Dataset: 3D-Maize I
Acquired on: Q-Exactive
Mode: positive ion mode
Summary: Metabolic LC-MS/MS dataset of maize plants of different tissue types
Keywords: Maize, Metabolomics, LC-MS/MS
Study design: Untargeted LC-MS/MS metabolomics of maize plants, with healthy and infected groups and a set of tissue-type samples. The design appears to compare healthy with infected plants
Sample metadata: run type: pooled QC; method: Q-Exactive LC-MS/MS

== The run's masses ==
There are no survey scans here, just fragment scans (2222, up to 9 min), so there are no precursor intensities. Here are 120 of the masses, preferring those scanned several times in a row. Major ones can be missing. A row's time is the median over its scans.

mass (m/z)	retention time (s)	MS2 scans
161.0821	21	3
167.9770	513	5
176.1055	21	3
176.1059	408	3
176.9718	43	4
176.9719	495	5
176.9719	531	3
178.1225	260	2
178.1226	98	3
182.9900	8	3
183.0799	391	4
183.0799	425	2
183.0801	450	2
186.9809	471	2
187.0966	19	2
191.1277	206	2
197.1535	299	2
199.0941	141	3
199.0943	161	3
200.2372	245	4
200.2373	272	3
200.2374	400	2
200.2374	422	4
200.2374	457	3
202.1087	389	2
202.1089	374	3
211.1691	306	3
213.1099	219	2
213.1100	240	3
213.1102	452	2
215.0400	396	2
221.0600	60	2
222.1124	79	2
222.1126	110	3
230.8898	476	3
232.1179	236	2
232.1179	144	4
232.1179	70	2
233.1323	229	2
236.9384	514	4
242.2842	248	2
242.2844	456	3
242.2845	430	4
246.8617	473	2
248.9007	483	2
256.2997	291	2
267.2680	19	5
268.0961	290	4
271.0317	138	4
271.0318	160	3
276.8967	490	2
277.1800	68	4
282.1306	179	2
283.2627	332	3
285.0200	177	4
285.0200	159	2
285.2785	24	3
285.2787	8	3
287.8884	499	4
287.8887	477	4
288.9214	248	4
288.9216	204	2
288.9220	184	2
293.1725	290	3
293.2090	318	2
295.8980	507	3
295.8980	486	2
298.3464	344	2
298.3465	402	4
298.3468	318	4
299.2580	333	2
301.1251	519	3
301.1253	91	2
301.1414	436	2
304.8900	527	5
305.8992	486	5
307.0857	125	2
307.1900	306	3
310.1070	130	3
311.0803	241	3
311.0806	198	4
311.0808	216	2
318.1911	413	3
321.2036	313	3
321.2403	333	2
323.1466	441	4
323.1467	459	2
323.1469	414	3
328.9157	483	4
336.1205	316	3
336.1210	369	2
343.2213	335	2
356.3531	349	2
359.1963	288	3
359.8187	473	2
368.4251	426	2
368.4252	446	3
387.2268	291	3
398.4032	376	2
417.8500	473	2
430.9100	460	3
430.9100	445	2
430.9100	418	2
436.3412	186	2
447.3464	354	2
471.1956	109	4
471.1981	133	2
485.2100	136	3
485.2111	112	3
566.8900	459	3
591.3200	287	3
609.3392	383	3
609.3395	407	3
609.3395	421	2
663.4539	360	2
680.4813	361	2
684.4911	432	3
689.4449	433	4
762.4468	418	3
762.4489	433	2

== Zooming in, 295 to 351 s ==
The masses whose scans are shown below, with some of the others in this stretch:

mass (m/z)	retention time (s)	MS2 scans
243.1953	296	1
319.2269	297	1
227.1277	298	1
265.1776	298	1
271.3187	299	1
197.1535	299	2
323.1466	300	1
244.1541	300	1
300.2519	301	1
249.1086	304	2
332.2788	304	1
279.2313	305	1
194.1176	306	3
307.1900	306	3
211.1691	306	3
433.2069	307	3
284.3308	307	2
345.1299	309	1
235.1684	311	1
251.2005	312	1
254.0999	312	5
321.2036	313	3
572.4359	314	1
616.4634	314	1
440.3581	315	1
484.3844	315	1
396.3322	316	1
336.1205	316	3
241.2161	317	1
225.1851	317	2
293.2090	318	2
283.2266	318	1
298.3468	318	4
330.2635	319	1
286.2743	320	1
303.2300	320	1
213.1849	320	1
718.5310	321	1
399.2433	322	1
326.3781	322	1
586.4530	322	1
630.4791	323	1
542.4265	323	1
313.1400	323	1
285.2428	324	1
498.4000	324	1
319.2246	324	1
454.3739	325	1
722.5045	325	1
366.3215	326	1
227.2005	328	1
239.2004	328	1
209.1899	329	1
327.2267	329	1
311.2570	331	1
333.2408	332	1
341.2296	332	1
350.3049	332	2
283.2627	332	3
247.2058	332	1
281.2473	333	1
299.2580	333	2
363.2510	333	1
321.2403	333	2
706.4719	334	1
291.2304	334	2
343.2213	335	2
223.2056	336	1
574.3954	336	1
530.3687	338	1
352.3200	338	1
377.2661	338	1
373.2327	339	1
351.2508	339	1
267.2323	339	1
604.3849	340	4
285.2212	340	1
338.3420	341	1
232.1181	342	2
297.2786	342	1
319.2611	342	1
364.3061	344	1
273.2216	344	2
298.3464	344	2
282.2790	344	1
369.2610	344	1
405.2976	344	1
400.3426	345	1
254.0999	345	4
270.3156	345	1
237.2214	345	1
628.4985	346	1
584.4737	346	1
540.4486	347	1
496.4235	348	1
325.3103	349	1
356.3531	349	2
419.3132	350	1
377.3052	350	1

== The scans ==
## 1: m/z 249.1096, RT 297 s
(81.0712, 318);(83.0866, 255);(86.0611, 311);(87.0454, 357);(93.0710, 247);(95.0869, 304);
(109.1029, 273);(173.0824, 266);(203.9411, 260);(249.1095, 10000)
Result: Ion formula probably C12H18NaO4+. A better scan would help confirm this.

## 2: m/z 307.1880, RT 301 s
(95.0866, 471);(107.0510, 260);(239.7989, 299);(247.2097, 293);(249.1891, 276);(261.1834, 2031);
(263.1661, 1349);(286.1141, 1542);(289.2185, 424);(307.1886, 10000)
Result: Ion formula probably C16H28NaO4+. A better scan would help confirm this.

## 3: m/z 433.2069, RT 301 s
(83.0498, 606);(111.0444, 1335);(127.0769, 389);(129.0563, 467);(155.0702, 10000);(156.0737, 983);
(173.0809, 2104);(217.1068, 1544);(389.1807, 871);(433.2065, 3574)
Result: [M+H]+ of C20H32O10; best candidate, uncertain: 1,4,7,14,17,20-hexaoxacyclohexacosane-8,13,21,26-tetrone, O=C1CCCCC(=O)OCCOCCOC(=O)CCCCC(=O)OCCOCCO1. Likely class: Carboxylic acids and derivatives.
Chance of each structure for C20H32O10 [M+H]+: 1,4,7,14,17,20-hexaoxacyclohexacosane-8,13,21,26-tetrone, O=C1CCCCC(=O)OCCOCCOC(=O)CCCCC(=O)OCCOCCO1 (0.67); something else (0.33)
Peak assignments: 83.0498 = C5H7O+; 111.0444 = C6H7O2+; 155.0702 = C8H11O3+; 173.0809 = C8H13O4+; 217.1068 = C10H17O5+; 389.1807 = C18H29O9+ (loss of C2H4O); 433.2065 = C20H33O10+ precursor

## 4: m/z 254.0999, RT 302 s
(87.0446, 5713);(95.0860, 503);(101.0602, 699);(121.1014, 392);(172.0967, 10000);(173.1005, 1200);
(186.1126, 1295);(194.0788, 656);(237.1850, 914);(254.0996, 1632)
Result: [M+Na]+ of C10H17NO5; best candidate, uncertain: 2-[acetyl(2-acetyloxyethyl)amino]ethyl acetate, CC(=O)OCCN(CCOC(C)=O)C(C)=O.
Chance of each structure for C10H17NO5 [M+Na]+: 2-[acetyl(2-acetyloxyethyl)amino]ethyl acetate, CC(=O)OCCN(CCOC(C)=O)C(C)=O (0.62); something else (0.38)
Peak assignments: 87.0446 = C4H7O2+; 95.0860 = C7H11+; 101.0602 = C5H9O2+; 172.0967 = C8H14NO3+ (loss of C2H3NaO2); 186.1126 = C9H16NO3+ (loss of CHNaO2); 194.0788 = C8H13NNaO3+ (loss of C2H4O2); 254.0996 = C10H17NNaO5+ precursor

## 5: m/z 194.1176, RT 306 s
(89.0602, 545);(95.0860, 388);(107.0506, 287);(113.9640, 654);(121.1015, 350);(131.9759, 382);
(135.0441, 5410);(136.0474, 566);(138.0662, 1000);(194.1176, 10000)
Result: The ion is C11H16NO2+. A better scan would help confirm this.
Peak assignments: 95.0860 = C7H11+ (loss of C4H5NO2); 121.1015 = C9H13+ (loss of C2H3NO2); 135.0441 = C8H7O2+ (loss of C3H9N); 194.1176 = C11H16NO2+ precursor

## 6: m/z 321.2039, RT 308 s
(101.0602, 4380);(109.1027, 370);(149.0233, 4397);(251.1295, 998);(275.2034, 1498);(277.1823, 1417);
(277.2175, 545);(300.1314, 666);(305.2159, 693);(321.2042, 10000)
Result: Small ions: 101.0602 C5H9O2+. No formula scored well. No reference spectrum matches.

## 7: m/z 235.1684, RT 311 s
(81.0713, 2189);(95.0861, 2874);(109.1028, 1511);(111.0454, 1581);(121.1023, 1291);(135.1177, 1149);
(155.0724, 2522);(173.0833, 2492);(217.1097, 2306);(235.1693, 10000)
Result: The ion is C15H23O2+. A better scan would help confirm this.

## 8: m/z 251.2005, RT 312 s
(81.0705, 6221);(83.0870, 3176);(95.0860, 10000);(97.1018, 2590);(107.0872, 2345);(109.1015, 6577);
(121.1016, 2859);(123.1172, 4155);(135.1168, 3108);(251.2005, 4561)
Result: The ion is C16H27O2+.
Chance of each structure for C16H26O2 [M+H]+: Sclareolide, CC1(C)CCCC2(C)C1CCC1(C)OC(=O)CC12 (0.07); something else (0.93)
Peak assignments: 81.0705 = C6H9+; 95.0860 = C7H11+; 97.1018 = C7H13+; 109.1015 = C8H13+; 121.1016 = C9H13+; 123.1172 = C9H15+; 135.1168 = C10H15+; 251.2005 = C16H27O2+ precursor

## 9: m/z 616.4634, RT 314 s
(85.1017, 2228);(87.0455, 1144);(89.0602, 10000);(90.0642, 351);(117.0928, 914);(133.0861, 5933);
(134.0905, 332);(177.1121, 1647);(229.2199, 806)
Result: C30H66NO11+; most likely C30H62O11 as [M+NH4]+. No structure assigned. Likely class: Organooxygen compounds.
Chance of each structure for C30H62O11 [M+NH4]+: CCCCCCCCCCOCCOCCOCCOCCOCCOCCOCCOCCOCCOCCO (0.46); something else (0.54)
Peak assignments: 85.1017 = C6H13+; 89.0602 = C4H9O2+; 133.0861 = C6H13O3+; 177.1121 = C8H17O4+

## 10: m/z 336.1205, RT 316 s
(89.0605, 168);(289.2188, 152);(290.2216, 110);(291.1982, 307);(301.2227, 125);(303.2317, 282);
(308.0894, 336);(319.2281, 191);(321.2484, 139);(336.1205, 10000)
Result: The ion is C18H19NNaO4+. This ion alone may not settle the call.

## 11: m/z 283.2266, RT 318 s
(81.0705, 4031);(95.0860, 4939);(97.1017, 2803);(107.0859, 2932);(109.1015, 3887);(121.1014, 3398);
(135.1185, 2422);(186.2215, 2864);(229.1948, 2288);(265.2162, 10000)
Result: The ion is C17H31O3+.
Peak assignments: 81.0705 = C6H9+; 95.0860 = C7H11+; 97.1017 = C7H13+; 107.0859 = C8H11+; 109.1015 = C8H13+; 121.1014 = C9H13+; 229.1948 = C17H25+ (loss of 3 H2O); 265.2162 = C17H29O2+ (loss of H2O)

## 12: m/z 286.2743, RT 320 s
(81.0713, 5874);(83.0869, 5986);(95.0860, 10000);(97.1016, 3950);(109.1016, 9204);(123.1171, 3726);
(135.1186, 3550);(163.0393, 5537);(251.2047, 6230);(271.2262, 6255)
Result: C17H36NO2+; most likely C17H32O2 as [M+NH4]+. No structure assigned.

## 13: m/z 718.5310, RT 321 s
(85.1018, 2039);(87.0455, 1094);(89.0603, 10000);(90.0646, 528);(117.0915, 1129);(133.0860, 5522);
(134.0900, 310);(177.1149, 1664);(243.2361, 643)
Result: C35H76NO13+; most likely C35H72O13 as [M+NH4]+. No structure assigned. Likely class: Organooxygen compounds.
Chance of each structure for C35H72O13 [M+NH4]+: CCCCCCCCCCCOCCOCCOCCOCCOCCOCCOCCOCCOCCOCCOCCOCCO (0.48); something else (0.52)
Peak assignments: 85.1018 = C6H13+; 89.0603 = C4H9O2+; 117.0915 = C6H13O2+; 133.0860 = C6H13O3+; 177.1149 = C11H15NO+•

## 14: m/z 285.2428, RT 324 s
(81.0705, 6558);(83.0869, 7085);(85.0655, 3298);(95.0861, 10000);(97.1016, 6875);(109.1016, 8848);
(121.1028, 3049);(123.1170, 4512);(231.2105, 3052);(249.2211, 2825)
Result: The ion is C17H33O3+. May be an in-source fragment.
Peak assignments: 81.0705 = C6H9+; 85.0655 = C5H9O+; 95.0861 = C7H11+; 97.1016 = C7H13+; 109.1016 = C8H13+; 123.1170 = C9H15+; 231.2105 = C17H27+ (loss of 3 H2O); 249.2211 = C17H29O+ (loss of 2 H2O)

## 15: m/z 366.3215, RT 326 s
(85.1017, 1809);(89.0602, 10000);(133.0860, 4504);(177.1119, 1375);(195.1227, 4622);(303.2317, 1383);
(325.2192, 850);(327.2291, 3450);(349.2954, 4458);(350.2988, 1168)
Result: C19H44NO5+; most likely C19H40O5 as [M+NH4]+. No structure assigned.
Chance of each structure for C19H40O5 [M+NH4]+: 2-[2-[2-(2-undecoxyethoxy)ethoxy]ethoxy]ethanol, CCCCCCCCCCCOCCOCCOCCOCCO (0.49); something else (0.51)
Peak assignments: 85.1017 = C6H13+; 195.1227 = C8H19O5+; 349.2954 = C19H41O5+ (loss of NH3)

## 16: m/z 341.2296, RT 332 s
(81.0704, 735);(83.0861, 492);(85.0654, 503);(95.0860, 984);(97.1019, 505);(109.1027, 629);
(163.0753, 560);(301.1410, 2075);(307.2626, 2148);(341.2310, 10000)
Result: The ion is C17H34NaO5+. This ion alone may not settle the call.

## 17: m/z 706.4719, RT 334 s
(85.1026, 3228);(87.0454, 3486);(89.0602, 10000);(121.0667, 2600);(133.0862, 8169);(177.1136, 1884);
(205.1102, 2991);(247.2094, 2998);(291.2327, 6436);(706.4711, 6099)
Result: Small ions: 133.0862 C6H13O3+, 89.0602 C4H9O2+. Possible markers: 133.0862 (polyethylene glycol unit), 89.0602 (polyethylene glycol unit). No formula scored well. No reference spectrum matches.

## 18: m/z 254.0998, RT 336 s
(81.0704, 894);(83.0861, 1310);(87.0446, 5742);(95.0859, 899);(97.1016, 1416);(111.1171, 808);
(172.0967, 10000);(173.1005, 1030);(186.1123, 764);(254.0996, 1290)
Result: [M+Na]+ of C10H17NO5; best candidate, uncertain: 2-[acetyl(2-acetyloxyethyl)amino]ethyl acetate, CC(=O)OCCN(CCOC(C)=O)C(C)=O.
Chance of each structure for C10H17NO5 [M+Na]+: 2-[acetyl(2-acetyloxyethyl)amino]ethyl acetate, CC(=O)OCCN(CCOC(C)=O)C(C)=O (0.59); something else (0.41)
Peak assignments: 81.0704 = C6H9+; 83.0861 = C6H11+; 87.0446 = C4H7O2+; 95.0859 = C7H11+; 97.1016 = C7H13+; 111.1171 = C8H15+; 172.0967 = C8H14NO3+ (loss of C2H3NaO2); 186.1123 = C9H16NO3+ (loss of CHNaO2); 254.0996 = C10H17NNaO5+ precursor

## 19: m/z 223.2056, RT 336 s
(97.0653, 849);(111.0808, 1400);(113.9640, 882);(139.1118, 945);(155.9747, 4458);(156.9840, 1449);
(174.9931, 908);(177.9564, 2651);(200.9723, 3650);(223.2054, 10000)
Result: C15H27O+; most likely C15H26O as [M+H]+. No structure assigned.

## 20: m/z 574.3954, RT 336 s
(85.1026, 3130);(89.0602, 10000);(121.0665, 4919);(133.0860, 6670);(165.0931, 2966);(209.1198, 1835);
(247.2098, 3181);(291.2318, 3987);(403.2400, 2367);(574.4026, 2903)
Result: Tentatively CCCCCCCCCc1ccc(OCCOCCOCCOCCOCCOCCOCCC(=O)O)cc1 or a related isomer (C30H52O9, [M+NH4]+).
Chance of each structure for C30H52O9 [M+NH4]+: CCCCCCCCCc1ccc(OCCOCCOCCOCCOCCOCCOCCC(=O)O)cc1 (0.29); CCCCCCCCCc1ccc(OCCOCCOCCOCCOCCOCCOCCOC=O)cc1 (in silico) (0.04); something else (0.67)
Peak assignments: 89.0602 = C4H9O2+; 133.0860 = C6H13O3+; 209.1198 = C15H15N+•; 291.2318 = C19H31O2+; 574.4026 = C30H56NO9+ precursor

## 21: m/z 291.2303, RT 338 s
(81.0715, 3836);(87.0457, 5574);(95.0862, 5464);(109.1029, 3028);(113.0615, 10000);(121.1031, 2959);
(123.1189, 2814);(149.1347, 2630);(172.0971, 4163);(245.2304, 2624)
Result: Small ions: 95.0862 C7H11+. No formula scored well. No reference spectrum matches.

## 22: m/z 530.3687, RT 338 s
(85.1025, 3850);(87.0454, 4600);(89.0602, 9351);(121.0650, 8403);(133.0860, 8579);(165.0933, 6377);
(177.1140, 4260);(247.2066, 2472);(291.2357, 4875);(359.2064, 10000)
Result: Small ions: 133.0860 C6H13O3+, 121.0650 C8H9O+, 89.0602 C4H9O2+. Possible markers: 133.0860 (polyethylene glycol unit), 89.0602 (polyethylene glycol unit). Ranked ion formulas (unconfirmed): C28H52NO8+, score 0.44. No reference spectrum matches.

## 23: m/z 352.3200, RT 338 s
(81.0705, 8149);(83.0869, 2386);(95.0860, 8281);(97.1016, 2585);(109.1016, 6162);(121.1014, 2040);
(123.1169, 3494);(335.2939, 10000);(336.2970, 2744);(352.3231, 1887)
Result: The ion is C22H42NO2+.
Peak assignments: 81.0705 = C6H9+; 95.0860 = C7H11+; 97.1016 = C7H13+; 109.1016 = C8H13+; 121.1014 = C9H13+; 123.1169 = C9H15+; 352.3231 = C22H42NO2+ precursor

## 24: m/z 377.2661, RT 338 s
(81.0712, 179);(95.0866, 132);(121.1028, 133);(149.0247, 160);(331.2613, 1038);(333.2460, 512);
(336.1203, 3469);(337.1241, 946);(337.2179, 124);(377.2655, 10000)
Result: The ion is C21H38NaO4+. This ion alone may not settle the call.

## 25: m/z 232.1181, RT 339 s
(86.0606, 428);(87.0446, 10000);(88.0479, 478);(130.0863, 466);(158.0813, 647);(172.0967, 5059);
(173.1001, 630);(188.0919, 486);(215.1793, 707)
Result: [M+H]+ of C10H17NO5; best candidate, uncertain: 2-[acetyl(2-acetyloxyethyl)amino]ethyl acetate, CC(=O)OCCN(CCOC(C)=O)C(C)=O. Likely class: Carboxylic acids and derivatives.
Chance of each structure for C10H17NO5 [M+H]+: 2-[acetyl(2-acetyloxyethyl)amino]ethyl acetate, CC(=O)OCCN(CCOC(C)=O)C(C)=O (0.52); something else (0.48)
Peak assignments: 86.0606 = C4H8NO+; 87.0446 = C4H7O2+; 130.0863 = C6H12NO2+; 158.0813 = C7H12NO3+ (loss of C3H6O2); 172.0967 = C8H14NO3+ (loss of C2H4O2); 188.0919 = C8H14NO4+ (loss of C2H4O)

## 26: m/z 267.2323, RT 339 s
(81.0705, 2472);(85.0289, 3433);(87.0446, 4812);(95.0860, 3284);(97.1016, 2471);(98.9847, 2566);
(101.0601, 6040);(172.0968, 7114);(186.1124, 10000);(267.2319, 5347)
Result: The ion is C17H31O2+.
Peak assignments: 81.0705 = C6H9+; 85.0289 = C4H5O2+; 87.0446 = C4H7O2+; 95.0860 = C7H11+; 97.1016 = C7H13+; 101.0601 = C5H9O2+; 267.2319 = C17H31O2+ precursor

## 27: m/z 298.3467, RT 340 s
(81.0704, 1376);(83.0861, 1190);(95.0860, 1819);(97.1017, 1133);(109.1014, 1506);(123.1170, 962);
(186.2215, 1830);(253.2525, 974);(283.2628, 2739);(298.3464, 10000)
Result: Ion formula probably C20H44N+. The call may need more than this one scan.

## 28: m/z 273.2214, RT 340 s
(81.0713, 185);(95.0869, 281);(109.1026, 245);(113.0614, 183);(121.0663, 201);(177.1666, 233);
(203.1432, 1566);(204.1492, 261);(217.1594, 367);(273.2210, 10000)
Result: C19H29O+; most likely C19H28O as [M+H]+. No structure assigned. A better scan would help confirm this.
Peak assignments: 203.1432 = C14H19O+ (loss of C5H10); 217.1594 = C15H21O+ (loss of C4H8); 273.2210 = C19H29O+ precursor

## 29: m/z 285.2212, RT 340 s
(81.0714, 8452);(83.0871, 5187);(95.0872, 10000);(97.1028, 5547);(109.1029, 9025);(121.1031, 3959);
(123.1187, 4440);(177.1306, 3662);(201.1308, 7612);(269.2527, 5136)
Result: No formula scored well. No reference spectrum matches.

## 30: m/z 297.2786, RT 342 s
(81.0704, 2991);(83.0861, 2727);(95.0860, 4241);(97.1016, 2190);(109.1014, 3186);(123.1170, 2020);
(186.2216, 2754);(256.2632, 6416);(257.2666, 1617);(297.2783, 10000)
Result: C19H37O2+; most likely C19H36O2 as [M+H]+. No structure assigned.
Peak assignments: 81.0704 = C6H9+; 83.0861 = C6H11+; 95.0860 = C7H11+; 97.1016 = C7H13+; 109.1014 = C8H13+; 123.1170 = C9H15+; 297.2783 = C19H37O2+ precursor

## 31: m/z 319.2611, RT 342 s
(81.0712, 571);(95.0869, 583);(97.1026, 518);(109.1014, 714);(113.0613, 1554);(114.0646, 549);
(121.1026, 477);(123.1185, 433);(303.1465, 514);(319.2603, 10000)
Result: Appears at about the same time as scan 30, and the two masses fit one molecule, C19H36O2, as [M+H]+ there and [M+Na]+ here. So this ion is probably C19H36NaO2+.

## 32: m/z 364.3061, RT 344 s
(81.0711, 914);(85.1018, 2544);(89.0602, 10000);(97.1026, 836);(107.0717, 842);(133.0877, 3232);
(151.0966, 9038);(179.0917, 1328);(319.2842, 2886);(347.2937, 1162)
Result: Small ions: 89.0602 C4H9O2+, 85.1018 C6H13+. Possible markers: 89.0602 (polyethylene glycol unit). No formula scored well. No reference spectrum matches.

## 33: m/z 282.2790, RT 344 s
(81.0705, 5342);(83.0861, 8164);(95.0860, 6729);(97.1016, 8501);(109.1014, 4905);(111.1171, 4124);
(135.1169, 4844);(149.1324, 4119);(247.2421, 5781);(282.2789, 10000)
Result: A weak lead: FA 18:1 amide, C18H35NO, [M+H]+.
Peak assignments: 81.0705 = C6H9+; 83.0861 = C6H11+; 95.0860 = C7H11+; 97.1016 = C7H13+; 109.1014 = C8H13+; 111.1171 = C8H15+; 135.1169 = C10H15+; 149.1324 = C11H17+; 247.2421 = C18H31+ (loss of H2O + NH3); 282.2789 = C18H36NO+ precursor

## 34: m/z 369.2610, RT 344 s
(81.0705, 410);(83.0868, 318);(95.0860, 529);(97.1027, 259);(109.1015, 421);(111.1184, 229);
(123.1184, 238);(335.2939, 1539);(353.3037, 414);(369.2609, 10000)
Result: Ion formula probably C19H38NaO5+. This ion alone may not settle the call.

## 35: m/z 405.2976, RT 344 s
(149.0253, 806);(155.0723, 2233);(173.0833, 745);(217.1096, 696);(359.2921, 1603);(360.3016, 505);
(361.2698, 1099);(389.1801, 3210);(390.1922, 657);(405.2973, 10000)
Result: The ion is C23H42NaO4+. This ion alone may not settle the call.

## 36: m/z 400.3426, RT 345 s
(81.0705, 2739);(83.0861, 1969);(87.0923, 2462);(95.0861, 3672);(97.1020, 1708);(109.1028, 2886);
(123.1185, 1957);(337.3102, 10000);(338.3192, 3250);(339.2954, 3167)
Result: C23H46NO4+; most likely C23H42O4 as [M+NH4]+. No structure assigned.
Peak assignments: 81.0705 = C6H9+; 83.0861 = C6H11+; 95.0861 = C7H11+; 97.1020 = C7H13+; 337.3102 = C22H41O2+ (loss of CH5NO2)

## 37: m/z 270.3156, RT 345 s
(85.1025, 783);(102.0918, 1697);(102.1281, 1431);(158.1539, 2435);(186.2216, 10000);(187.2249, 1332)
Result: Ranked ion formulas (unconfirmed): C18H40N+, score 0.75. Under C18H40N+: peaks explained: 186.2216 C12H28N+, 102.1281 C6H16N+. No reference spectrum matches.

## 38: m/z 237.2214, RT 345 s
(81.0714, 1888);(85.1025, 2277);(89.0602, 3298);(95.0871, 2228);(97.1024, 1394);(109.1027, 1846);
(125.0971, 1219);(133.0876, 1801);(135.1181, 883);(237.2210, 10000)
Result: The ion is C16H29O+. A better scan would help confirm this.

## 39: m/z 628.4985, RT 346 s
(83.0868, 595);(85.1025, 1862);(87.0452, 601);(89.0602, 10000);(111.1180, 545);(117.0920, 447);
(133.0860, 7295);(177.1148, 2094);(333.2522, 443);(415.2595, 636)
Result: The ion is C32H70NO10+. Likely class: Organooxygen compounds.
Peak assignments: 87.0452 = C4H7O2+; 89.0602 = C4H9O2+; 111.1180 = C8H15+; 117.0920 = C6H13O2+; 133.0860 = C6H13O3+; 177.1148 = C11H15NO+•

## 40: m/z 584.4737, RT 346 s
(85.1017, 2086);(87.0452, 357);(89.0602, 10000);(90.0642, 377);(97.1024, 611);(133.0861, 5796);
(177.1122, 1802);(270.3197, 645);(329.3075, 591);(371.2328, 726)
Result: Tentatively CCCCCCCCCCCCCCOCCOCCOCCOCCOCCOCCOCCOCCO or a related isomer (C30H62O9, [M+NH4]+). Likely class: Organooxygen compounds. A better scan would help confirm this.
Peak assignments: 85.1017 = C6H13+; 89.0602 = C4H9O2+; 97.1024 = C7H13+; 133.0861 = C6H13O3+; 177.1122 = C8H17O4+

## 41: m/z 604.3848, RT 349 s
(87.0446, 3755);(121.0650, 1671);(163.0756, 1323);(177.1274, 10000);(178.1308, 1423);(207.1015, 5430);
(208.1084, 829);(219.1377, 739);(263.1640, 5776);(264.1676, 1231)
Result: [M+NH4]+ of C34H50O8, probably Cc1cc(CCC(=O)OCCOCCOCCOC(=O)CCc2cc(C)c(O)c(C(C)(C)C)c2)cc(C(C)(C)C)c1O. Likely class: Benzene and substituted derivatives.
Chance of each structure for C34H50O8 [M+NH4]+: Cc1cc(CCC(=O)OCCOCCOCCOC(=O)CCc2cc(C)c(O)c(C(C)(C)C)c2)cc(C(C)(C)C)c1O (0.85); something else (0.15)
Peak assignments: 87.0446 = C4H7O2+; 121.0650 = C8H9O+; 163.0756 = C10H11O2+; 177.1274 = C12H17O+ (piece *Cc1cc(C)c(O)c(C(C)(C)C)c1); 207.1015 = C12H15O3+; 219.1377 = C14H19O2+ (piece *C(=O)CCc1cc(C)c(O)c(C(C)(C)C)c1); 263.1640 = C16H23O3+ (piece *CCOC(=O)CCc1cc(C)c(O)c(C(C)(C)C)c1)

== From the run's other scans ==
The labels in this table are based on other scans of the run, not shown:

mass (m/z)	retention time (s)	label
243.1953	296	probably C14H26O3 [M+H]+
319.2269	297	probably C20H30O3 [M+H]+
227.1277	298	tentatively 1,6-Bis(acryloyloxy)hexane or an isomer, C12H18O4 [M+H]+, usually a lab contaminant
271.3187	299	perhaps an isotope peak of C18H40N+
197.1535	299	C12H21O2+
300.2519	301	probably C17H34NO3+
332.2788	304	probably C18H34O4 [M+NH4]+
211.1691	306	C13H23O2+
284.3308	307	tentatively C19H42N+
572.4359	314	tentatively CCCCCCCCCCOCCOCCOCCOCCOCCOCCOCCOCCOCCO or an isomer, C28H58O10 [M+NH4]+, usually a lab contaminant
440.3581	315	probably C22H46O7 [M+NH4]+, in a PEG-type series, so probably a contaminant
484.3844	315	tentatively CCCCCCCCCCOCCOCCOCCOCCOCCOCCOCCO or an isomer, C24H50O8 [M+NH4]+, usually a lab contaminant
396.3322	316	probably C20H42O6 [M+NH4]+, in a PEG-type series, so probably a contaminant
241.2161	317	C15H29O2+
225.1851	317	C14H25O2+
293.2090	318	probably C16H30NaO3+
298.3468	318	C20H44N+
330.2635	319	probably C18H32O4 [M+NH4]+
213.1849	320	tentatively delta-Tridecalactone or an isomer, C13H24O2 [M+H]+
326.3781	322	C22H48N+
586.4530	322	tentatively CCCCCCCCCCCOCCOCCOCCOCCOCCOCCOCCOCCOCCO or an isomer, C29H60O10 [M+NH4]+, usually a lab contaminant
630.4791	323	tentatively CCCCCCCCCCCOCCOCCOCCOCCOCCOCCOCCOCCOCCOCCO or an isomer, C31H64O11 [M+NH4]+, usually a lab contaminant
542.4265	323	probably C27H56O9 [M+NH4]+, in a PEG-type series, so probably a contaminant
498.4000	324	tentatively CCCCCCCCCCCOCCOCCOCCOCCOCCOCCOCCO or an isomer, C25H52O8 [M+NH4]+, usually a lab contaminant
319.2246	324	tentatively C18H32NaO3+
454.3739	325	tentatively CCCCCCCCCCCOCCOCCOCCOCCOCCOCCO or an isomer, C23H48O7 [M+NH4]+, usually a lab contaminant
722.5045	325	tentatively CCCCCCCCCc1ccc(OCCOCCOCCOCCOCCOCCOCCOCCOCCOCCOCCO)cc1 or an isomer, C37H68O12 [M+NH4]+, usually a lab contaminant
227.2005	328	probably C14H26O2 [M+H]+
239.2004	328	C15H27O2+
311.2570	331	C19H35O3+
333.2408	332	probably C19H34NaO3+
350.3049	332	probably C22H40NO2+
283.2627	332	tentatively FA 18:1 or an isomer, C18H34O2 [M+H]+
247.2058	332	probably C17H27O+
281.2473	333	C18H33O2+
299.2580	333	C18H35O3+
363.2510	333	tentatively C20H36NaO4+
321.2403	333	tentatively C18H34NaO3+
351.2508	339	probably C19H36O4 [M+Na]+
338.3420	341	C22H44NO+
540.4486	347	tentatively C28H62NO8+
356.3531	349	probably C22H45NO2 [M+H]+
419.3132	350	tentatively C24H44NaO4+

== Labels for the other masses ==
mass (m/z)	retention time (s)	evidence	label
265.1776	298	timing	probably [M+Na]+ of the molecule that gives 243.1953 (C14H26O3)
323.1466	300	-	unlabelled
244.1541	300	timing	probably [M+NH4]+ of the molecule that gives 227.1277 (tentatively 1,6-Bis(acryloyloxy)hexane or an isomer), usually a lab contaminant
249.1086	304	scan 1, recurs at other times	tentatively C12H18NaO4+ (perhaps background, or a peak's tail)
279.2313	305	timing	probably [M+H-2H2O]+ of the molecule that gives 332.2788 (C18H34O4)
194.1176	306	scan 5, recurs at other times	probably C11H16NO2+ (perhaps background, or a peak's tail)
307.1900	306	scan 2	tentatively C16H28NaO4+
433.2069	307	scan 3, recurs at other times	tentatively 1,4,7,14,17,20-hexaoxacyclohexacosane-8,13,21,26-tetrone, C20H32O10 [M+H]+, usually a lab contaminant (perhaps background, or a peak's tail)
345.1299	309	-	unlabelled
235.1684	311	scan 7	probably C15H23O2+
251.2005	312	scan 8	C16H27O2+
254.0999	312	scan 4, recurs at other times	tentatively 2-[acetyl(2-acetyloxyethyl)amino]ethyl acetate, C10H17NO5 [M+Na]+, usually a lab contaminant (perhaps background, or a peak's tail)
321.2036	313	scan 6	unlabelled
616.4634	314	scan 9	probably C30H62O11 [M+NH4]+, in a PEG-type series, so probably a contaminant
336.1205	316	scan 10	probably C18H19NNaO4+
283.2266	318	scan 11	C17H31O3+
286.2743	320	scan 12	probably C17H32O2 [M+NH4]+
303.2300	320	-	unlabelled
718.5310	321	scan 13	probably C35H72O13 [M+NH4]+
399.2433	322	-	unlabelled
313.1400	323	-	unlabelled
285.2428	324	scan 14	C17H33O3+
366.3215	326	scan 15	probably C19H40O5 [M+NH4]+, in a PEG-type series, so probably a contaminant
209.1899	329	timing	probably [M+H-H2O]+ of the molecule that gives 227.2005 (C14H26O2)
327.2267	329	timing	probably [M+2Na-H]+ of the molecule that gives 283.2627 (tentatively FA 18:1 or an isomer)
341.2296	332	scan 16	probably C17H34NaO5+
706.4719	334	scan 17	unlabelled
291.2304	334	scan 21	unlabelled
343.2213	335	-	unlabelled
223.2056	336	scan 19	probably C15H26O [M+H]+
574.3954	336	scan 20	tentatively CCCCCCCCCc1ccc(OCCOCCOCCOCCOCCOCCOCCC(=O)O)cc1 or an isomer, C30H52O9 [M+NH4]+, usually a lab contaminant
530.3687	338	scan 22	unlabelled
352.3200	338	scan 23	C22H42NO2+
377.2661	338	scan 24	probably C21H38NaO4+
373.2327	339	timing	probably [M+2Na-H]+ of the molecule that gives 351.2508 (C19H36O4)
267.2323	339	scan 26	C17H31O2+
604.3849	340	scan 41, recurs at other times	likely Cc1cc(CCC(=O)OCCOCCOCCOC(=O)CCc2cc(C)c(O)c(C(C)(C)C)c2)cc(C(C)(C)C)c1O, C34H50O8 [M+NH4]+, usually a lab contaminant (perhaps background, or a peak's tail)
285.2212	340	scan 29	unlabelled
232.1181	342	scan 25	tentatively 2-[acetyl(2-acetyloxyethyl)amino]ethyl acetate, C10H17NO5 [M+H]+, usually a lab contaminant
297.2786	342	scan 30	probably C19H36O2 [M+H]+
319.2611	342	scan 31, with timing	probably [M+Na]+ of the molecule that gives 297.2786 (C19H36O2)
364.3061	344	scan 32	unlabelled
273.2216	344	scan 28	probably C19H28O [M+H]+
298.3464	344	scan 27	tentatively C20H44N+
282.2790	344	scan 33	tentatively FA 18:1 amide, C18H35NO [M+H]+, usually a lab contaminant
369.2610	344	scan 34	tentatively C19H38NaO5+
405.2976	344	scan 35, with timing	probably [M+Na]+ of the molecule that gives 400.3426 (C23H42O4)
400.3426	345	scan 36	probably C23H42O4 [M+NH4]+
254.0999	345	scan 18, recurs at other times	tentatively 2-[acetyl(2-acetyloxyethyl)amino]ethyl acetate, C10H17NO5 [M+Na]+, usually a lab contaminant (perhaps background, or a peak's tail)
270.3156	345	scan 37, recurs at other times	unlabelled (perhaps background, or a peak's tail)
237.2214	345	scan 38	probably C16H29O+
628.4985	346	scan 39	C32H70NO10+
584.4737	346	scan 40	tentatively CCCCCCCCCCCCCCOCCOCCOCCOCCOCCOCCOCCOCCO or an isomer, C30H62O9 [M+NH4]+, usually a lab contaminant
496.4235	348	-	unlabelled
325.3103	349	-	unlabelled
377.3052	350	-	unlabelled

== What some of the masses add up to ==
- At 296 s, 2 masses probably come from one molecule, C14H26O3: 243.1953 [M+H]+ and 265.1776 [M+Na]+.
- At 298 s, 2 masses probably come from one molecule, tentatively 1,6-Bis(acryloyloxy)hexane or an isomer (C12H18O4), usually a lab contaminant: 227.1277 [M+H]+ and 244.1541 [M+NH4]+.
- At 304 s, 2 masses probably come from one molecule, C18H34O4: 332.2788 [M+NH4]+ and 279.2313 [M+H-2H2O]+.
- At 328 s, 2 masses probably come from one molecule, C14H26O2: 227.2005 [M+H]+ and 209.1899 [M+H-H2O]+.
- At 332 s, 2 masses probably come from one molecule, tentatively FA 18:1 or an isomer (C18H34O2): 283.2627 [M+H]+ and 327.2267 [M+2Na-H]+.
- At 339 s, 2 masses probably come from one molecule, C19H36O4: 351.2508 [M+Na]+ and 373.2327 [M+2Na-H]+.
- At 342 s, 2 masses probably come from one molecule, C19H36O2: 297.2786 [M+H]+ and 319.2611 [M+Na]+.
- At 345 s, 2 masses probably come from one molecule, C23H42O4: 400.3426 [M+NH4]+ and 405.2976 [M+Na]+.